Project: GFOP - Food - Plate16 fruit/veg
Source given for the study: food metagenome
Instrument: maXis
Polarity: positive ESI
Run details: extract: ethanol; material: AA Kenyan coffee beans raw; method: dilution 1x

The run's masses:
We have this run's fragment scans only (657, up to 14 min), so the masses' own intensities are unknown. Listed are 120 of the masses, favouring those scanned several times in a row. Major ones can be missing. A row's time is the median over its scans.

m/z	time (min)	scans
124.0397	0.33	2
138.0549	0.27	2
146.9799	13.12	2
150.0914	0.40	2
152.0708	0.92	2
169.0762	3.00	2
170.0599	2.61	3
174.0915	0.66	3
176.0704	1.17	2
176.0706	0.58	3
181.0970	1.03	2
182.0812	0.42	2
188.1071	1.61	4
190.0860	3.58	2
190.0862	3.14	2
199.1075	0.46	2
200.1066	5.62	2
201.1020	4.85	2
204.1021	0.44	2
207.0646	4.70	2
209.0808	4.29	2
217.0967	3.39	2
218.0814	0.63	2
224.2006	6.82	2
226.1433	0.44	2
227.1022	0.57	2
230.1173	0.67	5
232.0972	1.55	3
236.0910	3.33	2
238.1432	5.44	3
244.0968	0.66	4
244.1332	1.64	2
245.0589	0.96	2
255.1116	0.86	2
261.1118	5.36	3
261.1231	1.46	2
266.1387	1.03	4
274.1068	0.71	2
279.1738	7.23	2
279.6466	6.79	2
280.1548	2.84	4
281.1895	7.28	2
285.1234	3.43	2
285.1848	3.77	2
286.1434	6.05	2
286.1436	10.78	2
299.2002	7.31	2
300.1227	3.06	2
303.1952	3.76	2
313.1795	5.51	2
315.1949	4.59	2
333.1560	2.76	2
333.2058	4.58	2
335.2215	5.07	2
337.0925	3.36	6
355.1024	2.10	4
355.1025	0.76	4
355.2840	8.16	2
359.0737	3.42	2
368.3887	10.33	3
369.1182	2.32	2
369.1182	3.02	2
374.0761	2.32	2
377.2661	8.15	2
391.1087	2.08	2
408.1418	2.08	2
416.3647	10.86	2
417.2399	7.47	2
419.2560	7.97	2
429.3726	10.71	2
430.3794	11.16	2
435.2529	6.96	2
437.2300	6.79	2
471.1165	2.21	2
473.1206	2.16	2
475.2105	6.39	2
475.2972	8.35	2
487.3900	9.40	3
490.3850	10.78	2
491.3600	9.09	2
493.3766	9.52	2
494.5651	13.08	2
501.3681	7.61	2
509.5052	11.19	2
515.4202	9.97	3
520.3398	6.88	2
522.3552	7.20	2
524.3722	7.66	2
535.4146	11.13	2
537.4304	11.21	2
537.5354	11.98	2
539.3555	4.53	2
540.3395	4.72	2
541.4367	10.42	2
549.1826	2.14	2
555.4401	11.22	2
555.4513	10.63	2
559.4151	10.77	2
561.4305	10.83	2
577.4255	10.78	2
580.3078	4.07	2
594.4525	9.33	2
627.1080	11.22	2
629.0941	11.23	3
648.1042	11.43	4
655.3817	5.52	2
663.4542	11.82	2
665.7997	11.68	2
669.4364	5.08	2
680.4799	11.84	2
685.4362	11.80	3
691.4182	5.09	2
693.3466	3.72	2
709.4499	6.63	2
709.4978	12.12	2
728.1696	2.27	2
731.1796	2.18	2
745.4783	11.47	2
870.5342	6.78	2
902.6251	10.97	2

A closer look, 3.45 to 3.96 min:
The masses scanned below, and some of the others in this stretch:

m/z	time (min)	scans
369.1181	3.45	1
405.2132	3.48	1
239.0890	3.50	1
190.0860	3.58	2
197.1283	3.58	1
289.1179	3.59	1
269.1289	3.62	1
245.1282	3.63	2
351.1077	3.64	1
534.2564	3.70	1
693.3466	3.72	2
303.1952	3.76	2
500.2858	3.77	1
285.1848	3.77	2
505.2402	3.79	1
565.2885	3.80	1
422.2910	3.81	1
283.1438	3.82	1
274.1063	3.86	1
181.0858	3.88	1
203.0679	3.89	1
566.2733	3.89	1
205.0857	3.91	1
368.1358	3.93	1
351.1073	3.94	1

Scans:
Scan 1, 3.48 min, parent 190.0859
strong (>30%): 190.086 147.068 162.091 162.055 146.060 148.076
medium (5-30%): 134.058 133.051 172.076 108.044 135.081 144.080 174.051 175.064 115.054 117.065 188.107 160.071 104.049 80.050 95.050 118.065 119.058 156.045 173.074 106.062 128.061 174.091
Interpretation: Likely formula C11H11NO2 ([M+H]+, ion C11H12NO2+).
Annotated peaks: 190.086: precursor; 172.076: C11H10NO+ (H2O lost); 162.091: C10H12NO+ (CO lost); 162.055: C9H8NO2+ (C2H4 lost); 156.045: C10H6NO+; 148.076: C9H10NO+ (C2H2O lost); 147.068: C9H9NO+•; 146.060: C9H8NO+ (C2H4O lost); 135.081: C9H11O+ (C2HNO lost); 118.065: C8H8N+ (C3H4O2 lost); 115.054: C9H7+ (C2H5NO2 lost); 108.044: C6H6NO+ (C5H6O lost); 104.049: C7H6N+ (C4H6O2 lost); 95.050: C6H7O+ (C5H5NO lost); 80.050: C5H6N+ (C6H6O2 lost)

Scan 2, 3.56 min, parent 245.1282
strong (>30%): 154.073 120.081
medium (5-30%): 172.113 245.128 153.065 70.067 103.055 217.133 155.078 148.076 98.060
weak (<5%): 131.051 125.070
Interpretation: Composition C14H17N2O2+; not identified further. Class: Carboxylic acids and derivatives.
Annotated peaks: 245.128: precursor; 217.133: C13H17N2O+ (CO lost); 172.113: C12H14N+ (C2H3NO2 lost); 154.073: C7H10N2O2+•; 153.065: C7H9N2O2+ (C7H8 lost); 148.076: C9H10NO+ (C5H7NO lost); 120.081: C8H10N+ (C6H7NO2 lost); 103.055: C8H7+ (C6H10N2O2 lost); 98.060: C5H8NO+ (C9H9NO lost)

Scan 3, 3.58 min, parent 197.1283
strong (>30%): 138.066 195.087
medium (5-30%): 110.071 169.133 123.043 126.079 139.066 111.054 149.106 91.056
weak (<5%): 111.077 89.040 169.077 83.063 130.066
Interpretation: Precursor loses CO to 169.133. Low-mass fragments fit 138.066 C6H8N3O+.

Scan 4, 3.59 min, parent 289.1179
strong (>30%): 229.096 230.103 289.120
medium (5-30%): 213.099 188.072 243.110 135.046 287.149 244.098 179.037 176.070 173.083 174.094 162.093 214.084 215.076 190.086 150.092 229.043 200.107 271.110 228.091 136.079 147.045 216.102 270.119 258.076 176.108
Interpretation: Likely formula C15H16N2O4 ([M+H]+, ion C15H17N2O4+).

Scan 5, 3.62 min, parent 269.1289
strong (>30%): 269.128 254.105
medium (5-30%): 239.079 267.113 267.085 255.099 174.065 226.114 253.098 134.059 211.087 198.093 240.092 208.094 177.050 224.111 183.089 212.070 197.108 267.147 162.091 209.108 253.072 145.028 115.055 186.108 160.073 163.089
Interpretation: Ion formula probably C16H17N2O2+.

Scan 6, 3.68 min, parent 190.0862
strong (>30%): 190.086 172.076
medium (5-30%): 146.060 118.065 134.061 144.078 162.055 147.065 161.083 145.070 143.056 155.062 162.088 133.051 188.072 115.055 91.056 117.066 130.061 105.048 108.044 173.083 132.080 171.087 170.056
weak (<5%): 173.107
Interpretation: Composition C11H12NO2+; not identified further.
Annotated peaks: 190.086: precursor; 173.083: C11H11NO+•; 172.076: C11H10NO+ (H2O lost); 162.055: C9H8NO2+ (C2H4 lost); 161.083: C10H11NO+•; 146.060: C9H8NO+ (C2H4O lost); 134.061: C8H8NO+ (C3H4O lost); 132.080: C9H10N+ (C2H2O2 lost); 118.065: C8H8N+ (C3H4O2 lost); 115.055: C9H7+ (C2H5NO2 lost); 108.044: C6H6NO+ (C5H6O lost)

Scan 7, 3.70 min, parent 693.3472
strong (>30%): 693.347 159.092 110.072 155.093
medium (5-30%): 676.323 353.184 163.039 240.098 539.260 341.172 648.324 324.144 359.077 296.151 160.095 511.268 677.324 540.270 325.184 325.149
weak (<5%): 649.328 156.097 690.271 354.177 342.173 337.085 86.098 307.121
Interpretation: Likely formula C33H44N10O7 ([M+H]+, ion C33H45N10O7+). Class: Polypeptides.
Annotated peaks: 676.323: C33H42N9O7+ (NH3 lost); 648.324: C32H42N9O6+ (CH3NO lost); 353.184: C17H21N8O+; 337.085: C23H13O3+; 324.144: C16H22NO6+; 296.151: C16H18N5O+; 240.098: C10H14N3O4+; 163.039: C9H7O3+; 159.092: C10H11N2+; 155.093: C6H11N4O+; 110.072: C5H8N3+

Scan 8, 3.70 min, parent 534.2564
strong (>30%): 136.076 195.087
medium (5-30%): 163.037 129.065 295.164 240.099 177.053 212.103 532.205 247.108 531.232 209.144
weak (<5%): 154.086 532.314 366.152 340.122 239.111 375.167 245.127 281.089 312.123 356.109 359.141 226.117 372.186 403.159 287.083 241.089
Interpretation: Ion formula probably C25H36N5O8+.
Annotated peaks: 375.167: C18H23N4O5+ (C7H13NO3 lost); 312.123: C18H18NO4+; 281.089: C11H13N4O5+; 247.108: C13H15N2O3+; 240.099: C10H14N3O4+; 212.103: C9H14N3O3+; 177.053: C8H7N3O2+•; 163.037: C7H5N3O2+•; 154.086: C8H12NO2+; 136.076: C8H10NO+; 129.065: C5H9N2O2+

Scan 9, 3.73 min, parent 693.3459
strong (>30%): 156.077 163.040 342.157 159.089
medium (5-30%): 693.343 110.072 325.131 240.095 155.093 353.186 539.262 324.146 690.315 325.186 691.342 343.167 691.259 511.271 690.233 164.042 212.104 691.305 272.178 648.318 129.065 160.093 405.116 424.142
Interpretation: Likely formula C33H44N10O7 ([M+H]+, ion C33H45N10O7+).
Annotated peaks: 693.343: precursor; 539.262: C27H35N6O6+ (C6H10N4O lost); 353.186: C21H25N2O3+; 342.157: C17H20N5O3+; 325.131: C17H17N4O3+; 212.104: C9H14N3O3+; 163.040: C9H7O3+; 156.077: C6H10N3O2+; 155.093: C6H11N4O+; 129.065: C5H9N2O2+; 110.072: C5H8N3+

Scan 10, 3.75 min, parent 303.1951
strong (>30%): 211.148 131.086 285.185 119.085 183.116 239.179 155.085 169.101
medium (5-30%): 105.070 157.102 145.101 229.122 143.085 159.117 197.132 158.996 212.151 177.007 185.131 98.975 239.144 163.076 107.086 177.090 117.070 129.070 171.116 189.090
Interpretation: Composition C19H27O3+; not identified further.
Annotated peaks: 285.185: C19H25O2+ (H2O lost); 239.179: C18H23+ (CH2O2 + H2O lost); 239.144: C17H19O+; 229.122: C15H17O2+ (C4H10O lost); 211.148: C16H19+ (C3H8O3 lost); 197.132: C15H17+ (C4H10O3 lost); 189.090: C12H13O2+ (C7H14O lost); 183.116: C14H15+ (C5H12O3 lost); 177.090: C11H13O2+ (C8H14O lost); 171.116: C13H15+ (C6H12O3 lost); 169.101: C13H13+ (C6H14O3 lost); 163.076: C10H11O2+ (C9H16O lost); 159.117: C12H15+ (C7H12O3 lost); 157.102: C12H13+ (C7H14O3 lost); 155.085: C12H11+ (C7H16O3 lost); 145.101: C11H13+ (C8H14O3 lost); 143.085: C11H11+ (C8H16O3 lost); 131.086: C10H11+ (C9H16O3 lost); 129.070: C10H9+ (C9H18O3 lost); 119.085: C9H11+ (C10H16O3 lost); 117.070: C9H9+ (C10H18O3 lost); 107.086: C8H11+ (C11H16O3 lost); 105.070: C8H9+ (C11H18O3 lost)

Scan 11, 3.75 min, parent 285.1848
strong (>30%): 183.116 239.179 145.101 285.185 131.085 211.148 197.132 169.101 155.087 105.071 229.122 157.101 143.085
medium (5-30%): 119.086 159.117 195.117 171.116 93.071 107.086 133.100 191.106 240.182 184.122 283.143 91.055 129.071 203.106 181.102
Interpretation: Composition C19H25O2+; not identified further.
Annotated peaks: 285.185: precursor; 239.179: C18H23+ (CH2O2 lost); 229.122: C15H17O2+ (C4H8 lost); 211.148: C16H19+ (C3H6O2 lost); 203.106: C13H15O2+ (C6H10 lost); 197.132: C15H17+ (C4H8O2 lost); 195.117: C15H15+ (C4H10O2 lost); 191.106: C12H15O2+ (C7H10 lost); 183.116: C14H15+ (C5H10O2 lost); 181.102: C14H13+ (C5H12O2 lost); 171.116: C13H15+ (C6H10O2 lost); 169.101: C13H13+ (C6H12O2 lost); 159.117: C12H15+ (C7H10O2 lost); 157.101: C12H13+ (C7H12O2 lost); 155.087: C12H11+ (C7H14O2 lost); 145.101: C11H13+ (C8H12O2 lost); 143.085: C11H11+ (C8H14O2 lost); 133.100: C10H13+ (C9H12O2 lost); 131.085: C10H11+ (C9H14O2 lost); 129.071: C10H9+ (C9H16O2 lost); 119.086: C9H11+ (C10H14O2 lost); 107.086: C8H11+ (C11H14O2 lost); 105.071: C8H9+ (C11H16O2 lost); 93.071: C7H9+ (C12H16O2 lost); 91.055: C7H7+ (C12H18O2 lost)

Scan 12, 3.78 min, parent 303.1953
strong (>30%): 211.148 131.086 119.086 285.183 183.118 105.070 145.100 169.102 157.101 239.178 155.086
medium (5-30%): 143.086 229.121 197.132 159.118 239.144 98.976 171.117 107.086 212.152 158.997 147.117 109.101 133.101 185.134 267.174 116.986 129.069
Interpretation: Composition C19H27O3+; not identified further.
Annotated peaks: 267.174: C19H23O+ (2 H2O lost); 239.144: C17H19O+; 211.148: C16H19+ (C3H8O3 lost); 197.132: C15H17+ (C4H10O3 lost); 183.118: C14H15+ (C5H12O3 lost); 171.117: C13H15+ (C6H12O3 lost); 169.102: C13H13+ (C6H14O3 lost); 159.118: C12H15+ (C7H12O3 lost); 157.101: C12H13+ (C7H14O3 lost); 155.086: C12H11+ (C7H16O3 lost); 147.117: C11H15+ (C8H12O3 lost); 143.086: C11H11+ (C8H16O3 lost); 133.101: C10H13+ (C9H14O3 lost); 131.086: C10H11+ (C9H16O3 lost); 129.069: C10H9+ (C9H18O3 lost); 119.086: C9H11+ (C10H16O3 lost); 109.101: C8H13+ (C11H14O3 lost); 107.086: C8H11+ (C11H16O3 lost); 105.070: C8H9+ (C11H18O3 lost)

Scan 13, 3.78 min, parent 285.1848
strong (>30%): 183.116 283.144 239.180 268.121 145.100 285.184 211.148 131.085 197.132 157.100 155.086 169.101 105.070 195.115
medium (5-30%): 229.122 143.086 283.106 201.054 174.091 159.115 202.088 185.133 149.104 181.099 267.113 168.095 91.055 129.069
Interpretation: Composition C19H25O2+; not identified further.
Annotated peaks: 285.184: precursor; 239.180: C18H23+ (CH2O2 lost); 229.122: C15H17O2+ (C4H8 lost); 211.148: C16H19+ (C3H6O2 lost); 197.132: C15H17+ (C4H8O2 lost); 185.133: C14H17+ (C5H8O2 lost); 183.116: C14H15+ (C5H10O2 lost); 169.101: C13H13+ (C6H12O2 lost); 155.086: C12H11+ (C7H14O2 lost); 145.100: C11H13+ (C8H12O2 lost); 143.086: C11H11+ (C8H14O2 lost); 131.085: C10H11+ (C9H14O2 lost); 129.069: C10H9+ (C9H16O2 lost); 105.070: C8H9+ (C11H16O2 lost); 91.055: C7H7+ (C12H18O2 lost)

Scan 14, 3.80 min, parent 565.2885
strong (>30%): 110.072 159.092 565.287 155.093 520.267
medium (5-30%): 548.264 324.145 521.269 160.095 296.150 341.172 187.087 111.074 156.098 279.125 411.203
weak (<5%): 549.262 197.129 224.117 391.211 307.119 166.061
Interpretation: Likely formula C28H36N8O5 ([M+H]+, ion C28H37N8O5+).
Annotated peaks: 565.287: precursor; 548.264: C28H34N7O5+ (NH3 lost); 520.267: C27H34N7O4+ (CH3NO lost); 411.203: C22H27N4O4+ (C6H10N4O lost); 341.172: C17H21N6O2+; 324.145: C17H18N5O2+; 279.125: C16H15N4O+; 197.129: C10H17N2O2+; 187.087: C11H11N2O+; 159.092: C10H11N2+; 155.093: C6H11N4O+; 110.072: C5H8N3+
Chance of each structure for C28H36N8O5 [M+H]+: CC(C)CC(NC(=O)C1CCC(=O)N1)C(=O)NC(Cc1c[nH]c2ccccc12)C(=O)NC(Cc1cnc[nH]1)C(N)=O (in silico) (12%); CCC(C)C(NC(=O)C1CCC(=O)N1)C(=O)NC(Cc1c[nH]c2ccccc12)C(=O)NC(Cc1cnc[nH]1)C(N)=O (in silico) (6%); something else (82%)

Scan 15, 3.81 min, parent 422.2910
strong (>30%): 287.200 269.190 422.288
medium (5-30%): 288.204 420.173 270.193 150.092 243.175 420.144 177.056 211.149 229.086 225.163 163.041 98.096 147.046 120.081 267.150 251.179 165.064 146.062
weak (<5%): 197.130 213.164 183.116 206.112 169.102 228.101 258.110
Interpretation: Low-mass fragments fit 150.092 C9H12NO+, 120.081 C8H10N+, 98.096 C6H12N+.

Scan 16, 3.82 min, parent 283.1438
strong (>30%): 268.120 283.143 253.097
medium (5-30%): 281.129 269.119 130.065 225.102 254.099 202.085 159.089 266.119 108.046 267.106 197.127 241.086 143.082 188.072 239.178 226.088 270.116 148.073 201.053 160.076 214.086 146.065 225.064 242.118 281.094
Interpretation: Likely formula C17H18N2O2 ([M+H]+, ion C17H19N2O2+).
Annotated peaks: 283.143: precursor; 268.120: C16H16N2O2+•; 266.119: C17H16NO2+ (NH3 lost); 253.097: C15H13N2O2+ (C2H6 lost); 242.118: C15H16NO2+ (C2H3N lost); 225.102: C14H13N2O+ (C3H6O lost); 214.086: C13H12NO2+ (C4H7N lost); 160.076: C10H10NO+ (C7H9NO lost); 143.082: C6H11N2O2+ (C11H8 lost); 130.065: C9H8N+ (C8H11NO2 lost)

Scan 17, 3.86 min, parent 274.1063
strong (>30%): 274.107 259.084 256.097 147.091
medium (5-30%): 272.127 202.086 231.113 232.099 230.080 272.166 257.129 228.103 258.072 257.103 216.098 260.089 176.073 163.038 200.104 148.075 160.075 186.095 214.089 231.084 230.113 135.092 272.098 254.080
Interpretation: Precursor loses H2O to 256.097. Low-mass fragments fit 135.092 C8H11N2+.

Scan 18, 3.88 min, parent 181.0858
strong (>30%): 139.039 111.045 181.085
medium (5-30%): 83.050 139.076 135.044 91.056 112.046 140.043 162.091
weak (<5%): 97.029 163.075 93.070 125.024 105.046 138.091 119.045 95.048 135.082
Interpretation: Likely formula C10H12O3 ([M+H]+, ion C10H13O3+).
Annotated peaks: 181.085: precursor; 163.075: C10H11O2+ (H2O lost); 139.076: C8H11O2+ (C2H2O lost); 139.039: C7H7O3+ (C3H6 lost); 135.044: C8H7O2+ (C2H6O lost); 125.024: C6H5O3+ (C4H8 lost); 111.045: C6H7O2+ (C4H6O lost); 97.029: C5H5O2+ (C5H8O lost); 93.070: C7H9+ (C3H4O3 lost)

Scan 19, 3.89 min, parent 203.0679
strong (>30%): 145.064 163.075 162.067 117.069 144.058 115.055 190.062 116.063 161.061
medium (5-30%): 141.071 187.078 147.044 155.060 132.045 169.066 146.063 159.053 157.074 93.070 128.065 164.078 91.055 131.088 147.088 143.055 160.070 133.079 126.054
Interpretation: Comes out with scan 18, and the two masses fit one molecule, C10H12O3, as [M+H]+ there and [M+Na]+ here. The ion is then C10H12NaO3+.
Annotated peaks: 163.075: C10H11O2+ (HNaO lost); 162.067: C10H10O2+•; 147.044: C9H7O2+; 144.058: C10H8O+•; 117.069: C9H9+ (CH3NaO3 lost); 116.063: C9H8+•; 115.055: C9H7+; 93.070: C7H9+ (C3H3NaO3 lost); 91.055: C7H7+ (C3H5NaO3 lost)

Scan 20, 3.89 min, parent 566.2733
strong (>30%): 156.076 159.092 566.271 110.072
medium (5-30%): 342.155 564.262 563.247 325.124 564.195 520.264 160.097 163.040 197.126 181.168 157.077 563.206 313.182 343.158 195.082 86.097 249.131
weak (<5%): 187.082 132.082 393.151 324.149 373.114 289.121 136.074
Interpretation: Likely formula C28H35N7O6 ([M+H]+, ion C28H36N7O6+).
Annotated peaks: 566.271: precursor; 393.151: C16H21N6O6+ (C12H15N lost); 342.155: C14H22N4O6+•; 324.149: C22H18N3+; 249.131: C7H17N6O4+; 187.082: C6H11N4O3+; 159.092: C10H11N2+; 110.072: C5H8N3+; 86.097: C5H12N+
Chance of each structure for C28H35N7O6 [M+H]+: CCC(C)C(NC(=O)C1CCC(=O)N1)C(=O)NC(Cc1c[nH]c2ccccc12)C(=O)NC(Cc1cnc[nH]1)C(=O)O (in silico) (16%); CC(C)CC(NC(=O)C1CCC(=O)N1)C(=O)NC(Cc1c[nH]c2ccccc12)C(=O)NC(Cc1cnc[nH]1)C(=O)O (in silico) (6%); something else (78%)

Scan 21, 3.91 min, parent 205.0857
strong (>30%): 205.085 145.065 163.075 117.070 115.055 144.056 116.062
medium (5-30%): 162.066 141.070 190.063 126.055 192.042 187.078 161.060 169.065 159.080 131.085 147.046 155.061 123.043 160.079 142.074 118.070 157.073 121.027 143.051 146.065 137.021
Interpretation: Composition C12H13O3+; not identified further.
Annotated peaks: 205.085: precursor; 190.063: C11H10O3+•; 169.065: C12H9O+ (2 H2O lost); 163.075: C10H11O2+ (C2H2O lost); 161.060: C10H9O2+ (C2H4O lost); 159.080: C11H11O+ (CH2O2 lost); 145.065: C10H9O+ (C2H4O2 lost); 144.056: C10H8O+•; 141.070: C11H9+ (CH2O2 + H2O lost); 131.085: C10H11+ (C2H2O3 lost); 117.070: C9H9+ (C3H4O3 lost); 116.062: C9H8+•; 115.055: C9H7+ (C3H6O3 lost)

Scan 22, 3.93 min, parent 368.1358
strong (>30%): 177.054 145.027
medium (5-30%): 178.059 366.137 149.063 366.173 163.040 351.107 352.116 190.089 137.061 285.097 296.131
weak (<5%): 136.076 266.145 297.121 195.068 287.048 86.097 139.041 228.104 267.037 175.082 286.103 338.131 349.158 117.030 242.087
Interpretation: Ion formula probably C18H18N5O4+.
Annotated peaks: 177.054: C10H9O3+ (C8H9N5O lost); 137.061: C8H9O2+; 136.076: C8H10NO+

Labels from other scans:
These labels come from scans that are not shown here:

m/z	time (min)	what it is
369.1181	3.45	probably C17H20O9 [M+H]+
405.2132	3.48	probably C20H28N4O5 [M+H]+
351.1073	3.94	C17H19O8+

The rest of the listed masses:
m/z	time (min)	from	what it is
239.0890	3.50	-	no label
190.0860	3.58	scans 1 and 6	probably C11H11NO2 [M+H]+
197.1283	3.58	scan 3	no label
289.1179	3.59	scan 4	probably C15H16N2O4 [M+H]+
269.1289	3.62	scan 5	tentatively C16H17N2O2+
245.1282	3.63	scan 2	C14H17N2O2+
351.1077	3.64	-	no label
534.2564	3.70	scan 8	tentatively C25H36N5O8+
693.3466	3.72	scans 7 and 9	probably C33H44N10O7 [M+H]+
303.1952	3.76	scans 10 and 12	C19H27O3+
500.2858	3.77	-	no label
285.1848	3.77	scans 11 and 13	C19H25O2+
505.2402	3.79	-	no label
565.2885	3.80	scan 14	probably C28H36N8O5 [M+H]+
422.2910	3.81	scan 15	no label
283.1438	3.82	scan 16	probably C17H18N2O2 [M+H]+
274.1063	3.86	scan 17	no label
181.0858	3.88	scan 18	probably C10H12O3 [M+H]+
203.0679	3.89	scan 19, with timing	probably [M+Na]+ of the molecule that gives 181.0858 (C10H12O3)
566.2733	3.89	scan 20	probably C28H35N7O6 [M+H]+
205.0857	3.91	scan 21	C12H13O3+
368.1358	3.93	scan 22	tentatively C18H18N5O4+

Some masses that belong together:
- At 3.88 min, 2 masses probably come from one molecule, C10H12O3: 181.0858 [M+H]+ and 203.0679 [M+Na]+.